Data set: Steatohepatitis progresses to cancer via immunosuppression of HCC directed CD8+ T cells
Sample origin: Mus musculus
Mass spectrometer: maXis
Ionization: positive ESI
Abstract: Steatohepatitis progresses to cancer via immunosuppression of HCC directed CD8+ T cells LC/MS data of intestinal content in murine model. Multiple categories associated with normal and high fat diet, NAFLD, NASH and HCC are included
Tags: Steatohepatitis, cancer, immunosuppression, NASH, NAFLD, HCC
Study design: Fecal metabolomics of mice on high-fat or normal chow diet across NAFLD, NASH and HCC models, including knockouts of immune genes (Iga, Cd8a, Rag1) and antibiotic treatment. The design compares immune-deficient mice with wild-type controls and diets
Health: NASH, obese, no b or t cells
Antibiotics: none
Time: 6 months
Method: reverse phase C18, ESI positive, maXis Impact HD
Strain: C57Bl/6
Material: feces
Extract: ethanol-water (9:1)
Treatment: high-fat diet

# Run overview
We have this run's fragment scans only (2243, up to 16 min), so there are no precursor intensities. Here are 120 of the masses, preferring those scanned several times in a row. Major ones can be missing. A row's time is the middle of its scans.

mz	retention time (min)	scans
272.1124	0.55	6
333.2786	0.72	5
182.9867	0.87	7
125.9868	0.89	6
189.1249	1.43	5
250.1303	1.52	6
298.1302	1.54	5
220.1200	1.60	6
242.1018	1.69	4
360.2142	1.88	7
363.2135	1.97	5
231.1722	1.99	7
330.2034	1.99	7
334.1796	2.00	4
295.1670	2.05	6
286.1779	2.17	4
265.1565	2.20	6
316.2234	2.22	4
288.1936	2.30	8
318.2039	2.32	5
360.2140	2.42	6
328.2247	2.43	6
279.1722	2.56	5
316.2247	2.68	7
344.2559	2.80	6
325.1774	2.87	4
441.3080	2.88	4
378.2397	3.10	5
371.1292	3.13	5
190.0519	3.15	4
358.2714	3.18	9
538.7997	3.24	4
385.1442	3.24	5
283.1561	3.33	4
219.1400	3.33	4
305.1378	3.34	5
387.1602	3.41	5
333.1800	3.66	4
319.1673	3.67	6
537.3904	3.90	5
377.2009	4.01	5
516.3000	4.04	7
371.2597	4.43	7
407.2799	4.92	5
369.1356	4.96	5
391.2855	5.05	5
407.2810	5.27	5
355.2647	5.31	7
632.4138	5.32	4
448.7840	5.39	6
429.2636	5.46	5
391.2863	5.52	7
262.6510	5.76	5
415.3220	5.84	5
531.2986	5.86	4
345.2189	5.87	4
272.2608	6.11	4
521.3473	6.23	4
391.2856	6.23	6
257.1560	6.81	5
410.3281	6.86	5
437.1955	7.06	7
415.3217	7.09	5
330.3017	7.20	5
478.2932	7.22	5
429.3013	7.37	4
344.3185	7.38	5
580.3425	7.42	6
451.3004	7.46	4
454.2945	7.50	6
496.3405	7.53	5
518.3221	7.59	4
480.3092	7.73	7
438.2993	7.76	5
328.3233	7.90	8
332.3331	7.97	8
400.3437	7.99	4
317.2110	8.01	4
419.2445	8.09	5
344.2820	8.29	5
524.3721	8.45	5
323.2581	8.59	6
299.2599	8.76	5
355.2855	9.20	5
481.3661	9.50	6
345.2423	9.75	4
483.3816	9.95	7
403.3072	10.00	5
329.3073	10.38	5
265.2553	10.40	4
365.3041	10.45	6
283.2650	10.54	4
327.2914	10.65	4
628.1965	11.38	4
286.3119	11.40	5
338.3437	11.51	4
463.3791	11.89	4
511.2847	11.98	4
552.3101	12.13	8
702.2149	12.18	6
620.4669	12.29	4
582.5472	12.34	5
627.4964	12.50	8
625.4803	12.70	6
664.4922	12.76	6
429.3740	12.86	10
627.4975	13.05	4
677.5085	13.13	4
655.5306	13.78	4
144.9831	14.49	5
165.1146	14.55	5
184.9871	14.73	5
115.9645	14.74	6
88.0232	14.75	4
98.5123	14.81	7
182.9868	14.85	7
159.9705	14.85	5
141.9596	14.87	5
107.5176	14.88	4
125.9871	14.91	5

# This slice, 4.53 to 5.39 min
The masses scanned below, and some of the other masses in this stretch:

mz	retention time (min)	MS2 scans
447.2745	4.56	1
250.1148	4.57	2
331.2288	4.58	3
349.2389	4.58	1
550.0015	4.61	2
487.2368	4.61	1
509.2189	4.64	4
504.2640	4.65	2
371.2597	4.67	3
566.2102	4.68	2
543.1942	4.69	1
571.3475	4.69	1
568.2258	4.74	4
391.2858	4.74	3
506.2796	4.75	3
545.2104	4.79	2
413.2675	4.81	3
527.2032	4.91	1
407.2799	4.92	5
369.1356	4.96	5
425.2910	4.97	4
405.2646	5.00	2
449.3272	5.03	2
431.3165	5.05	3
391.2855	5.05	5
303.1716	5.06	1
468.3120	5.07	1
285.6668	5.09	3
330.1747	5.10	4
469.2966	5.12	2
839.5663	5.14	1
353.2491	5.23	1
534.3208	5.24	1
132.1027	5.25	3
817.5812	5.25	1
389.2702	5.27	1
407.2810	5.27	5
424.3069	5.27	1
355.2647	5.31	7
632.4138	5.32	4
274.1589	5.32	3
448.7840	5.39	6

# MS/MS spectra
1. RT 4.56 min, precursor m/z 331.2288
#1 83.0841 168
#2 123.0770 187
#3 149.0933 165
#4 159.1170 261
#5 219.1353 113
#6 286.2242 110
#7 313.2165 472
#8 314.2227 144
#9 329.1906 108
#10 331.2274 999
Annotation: Ion formula probably C21H31O3+.

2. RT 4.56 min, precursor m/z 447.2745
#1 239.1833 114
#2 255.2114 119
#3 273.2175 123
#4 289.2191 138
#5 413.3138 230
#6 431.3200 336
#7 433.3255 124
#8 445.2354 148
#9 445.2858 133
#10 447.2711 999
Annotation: Ion formula probably C24H40NaO6+. A better scan would help confirm this.

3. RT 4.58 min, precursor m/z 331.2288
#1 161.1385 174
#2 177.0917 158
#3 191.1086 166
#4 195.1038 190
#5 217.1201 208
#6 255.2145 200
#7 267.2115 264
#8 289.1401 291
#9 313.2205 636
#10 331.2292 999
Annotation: The ion is C21H31O3+. A better scan would help confirm this.

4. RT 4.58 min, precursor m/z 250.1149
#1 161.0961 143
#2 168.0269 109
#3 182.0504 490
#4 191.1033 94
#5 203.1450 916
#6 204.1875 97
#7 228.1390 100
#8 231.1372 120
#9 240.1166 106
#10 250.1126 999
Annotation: Ion formula probably C11H16N5S+. A better scan would help confirm this.

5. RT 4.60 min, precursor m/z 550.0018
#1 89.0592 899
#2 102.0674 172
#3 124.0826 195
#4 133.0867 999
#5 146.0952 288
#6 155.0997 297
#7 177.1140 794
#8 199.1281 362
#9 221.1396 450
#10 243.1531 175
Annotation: Low-mass fragments fit 89.0592 C4H9O2+. Often a marker: 89.0592 (polyethylene glycol unit); isomers are possible. Formula: undetermined. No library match.

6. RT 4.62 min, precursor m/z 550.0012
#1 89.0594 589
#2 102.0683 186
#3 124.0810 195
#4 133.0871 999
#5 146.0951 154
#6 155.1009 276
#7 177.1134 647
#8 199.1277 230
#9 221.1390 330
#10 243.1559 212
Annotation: Low-mass fragments fit 89.0594 C4H9O2+. Often a marker: 89.0594 (polyethylene glycol unit); isomers are possible. Formula: undetermined. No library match.

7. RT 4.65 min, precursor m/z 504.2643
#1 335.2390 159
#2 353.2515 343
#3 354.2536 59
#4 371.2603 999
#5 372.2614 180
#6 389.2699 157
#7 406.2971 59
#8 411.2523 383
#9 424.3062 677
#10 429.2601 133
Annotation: Ion formula probably C24H42NO8S+. A better scan would help confirm this. Estimated probability 0.79.
Assigned peaks: 424.3062 C24H42NO5+ loss of SO3 | 411.2523 C23H39O4S+ loss of CH3NO4 | 406.2971 C24H40NO4+ loss of H2O4S | 389.2699 C21H41O4S+ loss of C3HNO4 | 371.2603 C21H39O3S+ loss of C3H3NO5

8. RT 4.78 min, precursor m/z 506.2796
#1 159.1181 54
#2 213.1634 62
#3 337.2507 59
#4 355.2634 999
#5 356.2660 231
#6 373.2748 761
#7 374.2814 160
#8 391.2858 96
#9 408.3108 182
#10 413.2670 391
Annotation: Ion C24H44NO8S+, likely [M+NH4]+ of C24H40O8S; structure open. A better scan would help confirm this. Estimated probability 0.79.
Assigned peaks: 408.3108 C24H42NO4+ loss of H2O4S | 391.2858 C21H43O4S+ loss of C3HNO4 | 373.2748 C21H41O3S+ loss of C3H3NO5 | 355.2634 C21H39O2S+ loss of C3H5NO6 | 213.1634 C16H21+ | 159.1181 C12H15+

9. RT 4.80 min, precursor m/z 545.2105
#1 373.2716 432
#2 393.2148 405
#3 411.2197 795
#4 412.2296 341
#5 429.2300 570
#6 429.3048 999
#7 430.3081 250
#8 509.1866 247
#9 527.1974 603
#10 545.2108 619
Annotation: Losses from the precursor: H2O to 527.1974, 2 H2O to 509.1866. Formula: undetermined. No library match.

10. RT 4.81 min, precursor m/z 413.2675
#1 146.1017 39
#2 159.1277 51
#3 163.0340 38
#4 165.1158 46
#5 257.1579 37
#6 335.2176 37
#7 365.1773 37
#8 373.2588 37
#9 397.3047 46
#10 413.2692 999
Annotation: Ion formula probably C24H38NaO4+. A better scan would help confirm this.

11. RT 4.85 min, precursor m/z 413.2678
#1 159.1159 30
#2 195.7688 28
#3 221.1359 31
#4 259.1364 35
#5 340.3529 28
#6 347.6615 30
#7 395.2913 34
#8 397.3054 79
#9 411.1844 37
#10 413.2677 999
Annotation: Ion formula probably C24H38NaO4+. A better scan would help confirm this.

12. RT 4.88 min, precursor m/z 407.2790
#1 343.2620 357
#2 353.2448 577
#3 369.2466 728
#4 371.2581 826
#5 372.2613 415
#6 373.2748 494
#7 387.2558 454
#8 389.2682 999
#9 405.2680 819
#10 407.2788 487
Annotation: Ion C24H39O5+, likely [M+H]+ of C24H38O5; structure open.

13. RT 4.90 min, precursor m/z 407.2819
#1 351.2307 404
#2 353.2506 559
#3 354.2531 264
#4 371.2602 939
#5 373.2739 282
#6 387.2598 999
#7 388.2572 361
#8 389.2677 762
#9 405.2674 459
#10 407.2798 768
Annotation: Ion formula probably C24H39O5+. Estimated probability 0.57.
Assigned peaks: 407.2798 C24H39O5+ (precursor) | 389.2677 C24H37O4+ loss of H2O | 371.2602 C24H35O3+ loss of 2 H2O | 353.2506 C24H33O2+ loss of 3 H2O

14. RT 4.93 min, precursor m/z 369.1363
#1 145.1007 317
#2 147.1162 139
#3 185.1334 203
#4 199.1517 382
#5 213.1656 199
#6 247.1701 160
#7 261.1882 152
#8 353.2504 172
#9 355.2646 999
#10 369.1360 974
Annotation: Ion formula probably C16H26NaO6S+. This ion alone may not settle the call. Estimated probability 0.57.
Assigned peaks: 369.1360 C16H26NaO6S+ (precursor) | 213.1656 C13H25S+ loss of C3HNaO6 | 199.1517 C12H23S+ loss of C4H3NaO6 | 185.1334 C14H17+ | 147.1162 C11H15+ | 145.1007 C11H13+

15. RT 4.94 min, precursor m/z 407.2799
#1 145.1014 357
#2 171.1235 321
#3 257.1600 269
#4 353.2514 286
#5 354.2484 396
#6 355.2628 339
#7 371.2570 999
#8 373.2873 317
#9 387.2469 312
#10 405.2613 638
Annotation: Ion formula probably C24H39O5+. Much of the strong signal is not assigned to this ion.

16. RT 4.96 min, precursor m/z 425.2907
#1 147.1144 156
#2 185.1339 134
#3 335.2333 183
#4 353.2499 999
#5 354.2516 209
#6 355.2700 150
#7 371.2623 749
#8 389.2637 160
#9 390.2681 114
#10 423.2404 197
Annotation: The ion is C24H41O6+.

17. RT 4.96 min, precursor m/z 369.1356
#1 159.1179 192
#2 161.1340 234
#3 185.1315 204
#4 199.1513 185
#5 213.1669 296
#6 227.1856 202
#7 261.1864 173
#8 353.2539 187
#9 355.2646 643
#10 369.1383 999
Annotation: Ion C16H26NaO6S+, likely [M+Na]+ of C16H26O6S; structure open. This ion alone may not settle the call. Estimated probability 0.72.
Assigned peaks: 369.1383 C16H26NaO6S+ (precursor) | 213.1669 C13H25S+ loss of C3HNaO6 | 199.1513 C12H23S+ loss of C4H3NaO6 | 161.1340 C12H17+ | 159.1179 C12H15+

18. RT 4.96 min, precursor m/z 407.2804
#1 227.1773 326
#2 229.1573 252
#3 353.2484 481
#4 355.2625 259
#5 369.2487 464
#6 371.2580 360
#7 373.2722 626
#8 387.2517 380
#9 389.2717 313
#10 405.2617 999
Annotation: Ion formula probably C24H39O5+.

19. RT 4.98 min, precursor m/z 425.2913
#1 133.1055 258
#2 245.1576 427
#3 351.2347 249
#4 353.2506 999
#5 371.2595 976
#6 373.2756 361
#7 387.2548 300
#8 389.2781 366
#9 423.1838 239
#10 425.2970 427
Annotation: The ion is C24H41O6+. A better scan would help confirm this. Much of the strong signal is not assigned to this ion.

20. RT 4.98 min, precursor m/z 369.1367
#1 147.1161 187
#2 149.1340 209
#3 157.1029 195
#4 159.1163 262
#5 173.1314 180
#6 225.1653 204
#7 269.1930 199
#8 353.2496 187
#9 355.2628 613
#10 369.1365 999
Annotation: Ion formula probably C16H26NaO6S+. This ion alone may not settle the call.

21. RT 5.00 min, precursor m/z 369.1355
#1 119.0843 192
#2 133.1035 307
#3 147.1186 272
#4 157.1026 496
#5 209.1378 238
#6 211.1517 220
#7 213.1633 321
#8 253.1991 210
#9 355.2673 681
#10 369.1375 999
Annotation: Ion formula probably C16H26NaO6S+. This ion alone may not settle the call. Estimated probability 0.68.
Assigned peaks: 369.1375 C16H26NaO6S+ (precursor) | 211.1517 C13H23S+ loss of C3H3NaO6 | 157.1026 C12H13+ | 147.1186 C8H19S+ | 133.1035 C7H17S+

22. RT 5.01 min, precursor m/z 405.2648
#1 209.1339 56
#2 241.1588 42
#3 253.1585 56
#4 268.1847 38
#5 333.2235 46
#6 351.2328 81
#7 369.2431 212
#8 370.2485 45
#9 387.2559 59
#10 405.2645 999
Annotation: Ion C24H37O5+, likely [M+H]+ of C24H36O5; structure open. Estimated probability 0.84.
Chance of each structure for C24H36O5 [M+H]+: 3alpha,12alpha-Dihydroxy-6-oxo-5beta-chol-7-en-24-oic Acid, CC(CCC(=O)O)C1CCC2C3=CC(=O)C4CC(O)CCC4(C)C3CC(O)C21C 0.07 | 7alpha,12alpha-dihydroxy-3-oxochol-4-en-24-oate, CC(CCC(=O)O)C1CCC2C3C(O)CC4=CC(=O)CCC4(C)C3CC(O)C12C 0.07 | other 0.86
Assigned peaks: 405.2645 C24H37O5+ (precursor) | 387.2559 C24H35O4+ loss of H2O | 369.2431 C24H33O3+ loss of 2 H2O | 351.2328 C24H31O2+ loss of 3 H2O | 333.2235 C24H29O+ | 241.1588 C17H21O+ loss of C7H16O4 | 209.1339 C16H17+

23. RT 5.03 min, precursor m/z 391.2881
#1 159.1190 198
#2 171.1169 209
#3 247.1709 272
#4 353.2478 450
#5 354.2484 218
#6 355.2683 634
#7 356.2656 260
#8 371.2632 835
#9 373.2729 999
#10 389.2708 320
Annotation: The ion is C24H39O4+. A better scan would help confirm this.

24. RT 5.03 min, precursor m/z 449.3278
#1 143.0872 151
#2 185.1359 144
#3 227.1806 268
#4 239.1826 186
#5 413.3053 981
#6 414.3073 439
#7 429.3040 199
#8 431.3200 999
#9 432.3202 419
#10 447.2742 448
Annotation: Ion formula probably C27H45O5+. Estimated probability 0.61.
Assigned peaks: 431.3200 C27H43O4+ loss of H2O | 413.3053 C27H41O3+ loss of 2 H2O | 227.1806 C17H23+

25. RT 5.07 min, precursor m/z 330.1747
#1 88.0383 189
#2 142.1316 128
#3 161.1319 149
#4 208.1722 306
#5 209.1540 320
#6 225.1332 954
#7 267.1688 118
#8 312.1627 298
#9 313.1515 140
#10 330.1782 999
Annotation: Losses from the precursor: H2O to 312.1627. Low-mass fragments fit 88.0383 C3H6NO2+. Formula: undetermined. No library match.

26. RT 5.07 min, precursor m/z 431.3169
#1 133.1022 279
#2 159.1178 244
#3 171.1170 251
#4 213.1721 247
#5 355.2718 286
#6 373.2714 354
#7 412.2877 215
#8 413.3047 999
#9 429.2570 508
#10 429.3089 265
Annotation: The ion is C27H43O4+.

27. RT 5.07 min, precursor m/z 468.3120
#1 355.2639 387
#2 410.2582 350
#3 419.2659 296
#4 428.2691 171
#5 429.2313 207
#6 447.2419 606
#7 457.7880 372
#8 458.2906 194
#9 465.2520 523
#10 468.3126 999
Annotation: Formula: undetermined. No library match.

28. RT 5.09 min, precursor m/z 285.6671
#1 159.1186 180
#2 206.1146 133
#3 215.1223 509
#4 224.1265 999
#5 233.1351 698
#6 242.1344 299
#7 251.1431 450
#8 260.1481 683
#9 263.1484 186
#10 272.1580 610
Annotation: Formula: undetermined. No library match.

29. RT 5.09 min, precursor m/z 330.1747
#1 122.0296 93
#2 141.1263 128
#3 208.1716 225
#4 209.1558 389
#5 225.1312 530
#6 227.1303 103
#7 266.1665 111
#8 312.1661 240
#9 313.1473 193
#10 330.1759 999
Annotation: Ion formula probably C16H28NO4S+. A better scan would help confirm this. Estimated probability 0.67.
Assigned peaks: 330.1759 C16H28NO4S+ (precursor) | 313.1473 C16H25O4S+ loss of NH3 | 225.1312 C13H21OS+ loss of C3H7NO3 | 209.1558 C13H21O2+ loss of C3H7NO2S | 208.1716 C13H22NO+ loss of C3H6O3S | 141.1263 C9H17O+ loss of C7H11NO3S

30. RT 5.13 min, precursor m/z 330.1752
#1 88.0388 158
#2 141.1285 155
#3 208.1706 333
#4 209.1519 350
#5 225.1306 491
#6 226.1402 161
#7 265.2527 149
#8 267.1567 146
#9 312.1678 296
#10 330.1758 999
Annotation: Ion formula probably C16H28NO4S+. A better scan would help confirm this. Estimated probability 0.81.
Assigned peaks: 330.1758 C16H28NO4S+ (precursor) | 267.1567 C15H23O4+ loss of CH5NS | 225.1306 C13H21OS+ loss of C3H7NO3 | 209.1519 C13H21O2+ loss of C3H7NO2S | 208.1706 C13H22NO+ loss of C3H6O3S | 141.1285 C9H17O+ loss of C7H11NO3S | 88.0388 C3H6NO2+

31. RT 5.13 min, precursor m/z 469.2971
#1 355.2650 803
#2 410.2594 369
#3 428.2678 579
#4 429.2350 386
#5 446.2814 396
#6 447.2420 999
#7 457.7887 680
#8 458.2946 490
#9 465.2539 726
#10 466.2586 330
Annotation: Ion formula probably C29H41O5+. Possibly formed in the source. Much of the strong signal is not assigned to this ion.

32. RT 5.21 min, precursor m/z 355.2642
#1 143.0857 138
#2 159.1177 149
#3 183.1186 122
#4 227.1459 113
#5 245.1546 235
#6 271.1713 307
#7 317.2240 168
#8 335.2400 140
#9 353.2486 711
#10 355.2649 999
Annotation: The ion is C24H35O2+.

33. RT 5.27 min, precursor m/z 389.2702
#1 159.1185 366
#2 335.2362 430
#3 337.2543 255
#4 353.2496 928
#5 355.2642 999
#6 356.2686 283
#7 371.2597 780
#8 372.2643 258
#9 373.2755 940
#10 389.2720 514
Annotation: The ion is C24H37O4+. Estimated probability 1.00. Class: Steroids and steroid derivatives.
Assigned peaks: 389.2720 C24H37O4+ (precursor) | 371.2597 C24H35O3+ loss of H2O | 353.2496 C24H33O2+ loss of 2 H2O | 335.2362 C24H31O+ loss of 3 H2O | 159.1185 C12H15+

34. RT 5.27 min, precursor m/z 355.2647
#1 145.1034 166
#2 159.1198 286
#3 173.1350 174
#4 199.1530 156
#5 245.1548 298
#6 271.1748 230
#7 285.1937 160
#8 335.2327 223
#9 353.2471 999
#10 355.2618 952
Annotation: The ion is C24H35O2+. A better scan would help confirm this.

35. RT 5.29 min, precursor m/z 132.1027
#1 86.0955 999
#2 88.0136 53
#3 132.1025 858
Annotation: [M+H]+ of C6H13NO2; a weak lead is Leucine, CC(C)CC(N)C(=O)O or something close to it. A better scan would help confirm this. Estimated probability 0.56.
Assigned peaks: 132.1025 C6H14NO2+ (precursor) | 86.0955 C5H12N+ loss of CH2O2

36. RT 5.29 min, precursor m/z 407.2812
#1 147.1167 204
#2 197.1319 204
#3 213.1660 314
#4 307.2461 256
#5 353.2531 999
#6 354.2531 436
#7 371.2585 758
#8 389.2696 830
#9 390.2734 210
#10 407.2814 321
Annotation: Tentatively 3-alpha-7-beta-12-keto, CC(CCC(=O)O)C1CCC2C3C(O)CC4CC(O)CCC4(C)C3CC(=O)C12C (C24H38O5, [M+H]+). Estimated probability 0.55.
Chance of each structure for C24H38O5 [M+H]+: 3-alpha-7-beta-12-keto, CC(CCC(=O)O)C1CCC2C3C(O)CC4CC(O)CCC4(C)C3CC(=O)C12C 0.55 | 3alpha,12beta-Dihydroxy-11-oxo-5beta-cholan-24-oic Acid, CC(CCC(=O)O)C1CCC2C3CCC4CC(O)CCC4(C)C3C(=O)C(O)C12C 0.05 | CC(CCC(=O)O)C1CC(=O)C2C3CCC4CC(O)CCC4(C)C3CC(O)C12C 0.04 | other 0.36
Assigned peaks: 407.2814 C24H39O5+ (precursor) | 389.2696 C24H37O4+ loss of H2O | 371.2585 C24H35O3+ loss of 2 H2O | 307.2461 C16H35O5+ loss of C8H4 | 213.1660 C16H21+ loss of C8H18O5 | 197.1319 C15H17+ | 147.1167 C11H15+

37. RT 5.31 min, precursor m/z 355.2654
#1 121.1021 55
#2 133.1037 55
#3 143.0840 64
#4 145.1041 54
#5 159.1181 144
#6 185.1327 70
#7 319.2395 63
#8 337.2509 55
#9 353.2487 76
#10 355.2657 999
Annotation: Ion formula probably C24H35O2+. Possibly formed in the source.

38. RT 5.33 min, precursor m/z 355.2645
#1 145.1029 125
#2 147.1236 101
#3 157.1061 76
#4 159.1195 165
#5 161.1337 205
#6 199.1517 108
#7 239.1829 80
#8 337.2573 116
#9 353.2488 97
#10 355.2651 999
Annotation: Ion formula probably C24H35O2+. Possibly formed in the source.

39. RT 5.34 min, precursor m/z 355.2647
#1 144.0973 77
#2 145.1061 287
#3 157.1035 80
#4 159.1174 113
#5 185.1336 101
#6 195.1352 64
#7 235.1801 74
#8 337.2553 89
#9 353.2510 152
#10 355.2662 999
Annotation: The ion is C24H35O2+. A better scan would help confirm this.

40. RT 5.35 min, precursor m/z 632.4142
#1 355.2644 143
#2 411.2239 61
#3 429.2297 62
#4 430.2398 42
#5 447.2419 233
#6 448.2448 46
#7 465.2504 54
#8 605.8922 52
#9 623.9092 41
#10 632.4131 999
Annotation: Ranked ion formulas (unconfirmed): C36H58NO8+ 0.14. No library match.

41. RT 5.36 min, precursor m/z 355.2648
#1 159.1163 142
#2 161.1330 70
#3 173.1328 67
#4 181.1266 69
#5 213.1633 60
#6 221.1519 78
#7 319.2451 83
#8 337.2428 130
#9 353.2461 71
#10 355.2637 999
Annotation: The ion is C24H35O2+. A better scan would help confirm this.

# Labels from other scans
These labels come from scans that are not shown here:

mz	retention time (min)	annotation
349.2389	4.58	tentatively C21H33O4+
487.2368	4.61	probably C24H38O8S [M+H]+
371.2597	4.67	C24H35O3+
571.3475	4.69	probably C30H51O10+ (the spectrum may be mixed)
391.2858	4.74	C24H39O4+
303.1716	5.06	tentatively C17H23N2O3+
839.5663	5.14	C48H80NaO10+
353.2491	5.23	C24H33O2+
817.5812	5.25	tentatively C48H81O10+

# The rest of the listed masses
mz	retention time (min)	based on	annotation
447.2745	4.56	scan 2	tentatively C24H40NaO6+
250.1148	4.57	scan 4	tentatively C11H16N5S+
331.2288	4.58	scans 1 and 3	tentatively C21H31O3+
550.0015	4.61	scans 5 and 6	unknown
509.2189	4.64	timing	probably [M+Na]+ of the molecule that gives 487.2368 (C24H38O8S)
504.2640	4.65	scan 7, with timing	probably [M+NH4]+ of the molecule that gives 487.2368 (C24H38O8S)
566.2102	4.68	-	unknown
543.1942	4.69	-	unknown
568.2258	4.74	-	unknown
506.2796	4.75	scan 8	probably C24H40O8S [M+NH4]+
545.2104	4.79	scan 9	unknown
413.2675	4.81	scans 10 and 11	tentatively C24H38NaO4+
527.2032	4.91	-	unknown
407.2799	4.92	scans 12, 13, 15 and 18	probably C24H38O5 [M+H]+
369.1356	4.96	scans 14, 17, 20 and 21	probably C16H26O6S [M+Na]+
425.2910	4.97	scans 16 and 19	probably C24H41O6+
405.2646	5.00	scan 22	probably C24H36O5 [M+H]+
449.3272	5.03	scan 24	tentatively C27H45O5+
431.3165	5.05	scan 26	probably C27H43O4+
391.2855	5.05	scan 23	probably C24H39O4+
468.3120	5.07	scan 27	unknown
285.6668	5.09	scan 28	unknown
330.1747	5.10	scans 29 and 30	tentatively C16H28NO4S+
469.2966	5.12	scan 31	tentatively C29H41O5+ (the spectrum may be mixed)
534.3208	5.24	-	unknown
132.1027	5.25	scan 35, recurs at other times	tentatively Leucine or an isomer, C6H13NO2 [M+H]+ (perhaps background, or a peak's tail)
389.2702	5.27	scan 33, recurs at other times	C24H37O4+ (perhaps background, or a peak's tail)
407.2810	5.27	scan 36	tentatively 3-alpha-7-beta-12-keto, C24H38O5 [M+H]+
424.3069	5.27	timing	probably [M+NH4]+ of the molecule that gives 407.2810 (tentatively 3-alpha-7-beta-12-keto)
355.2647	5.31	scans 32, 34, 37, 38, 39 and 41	probably C24H35O2+
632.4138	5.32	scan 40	unknown
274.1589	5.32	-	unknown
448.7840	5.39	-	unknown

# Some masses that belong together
- At 4.61 min, 3 masses probably come from one molecule, C24H38O8S: 487.2368 [M+H]+, 509.2189 [M+Na]+ and 504.2640 [M+NH4]+.
- At 5.27 min, 2 masses probably come from one molecule, tentatively 3-alpha-7-beta-12-keto (C24H38O5): 407.2810 [M+H]+ and 424.3069 [M+NH4]+.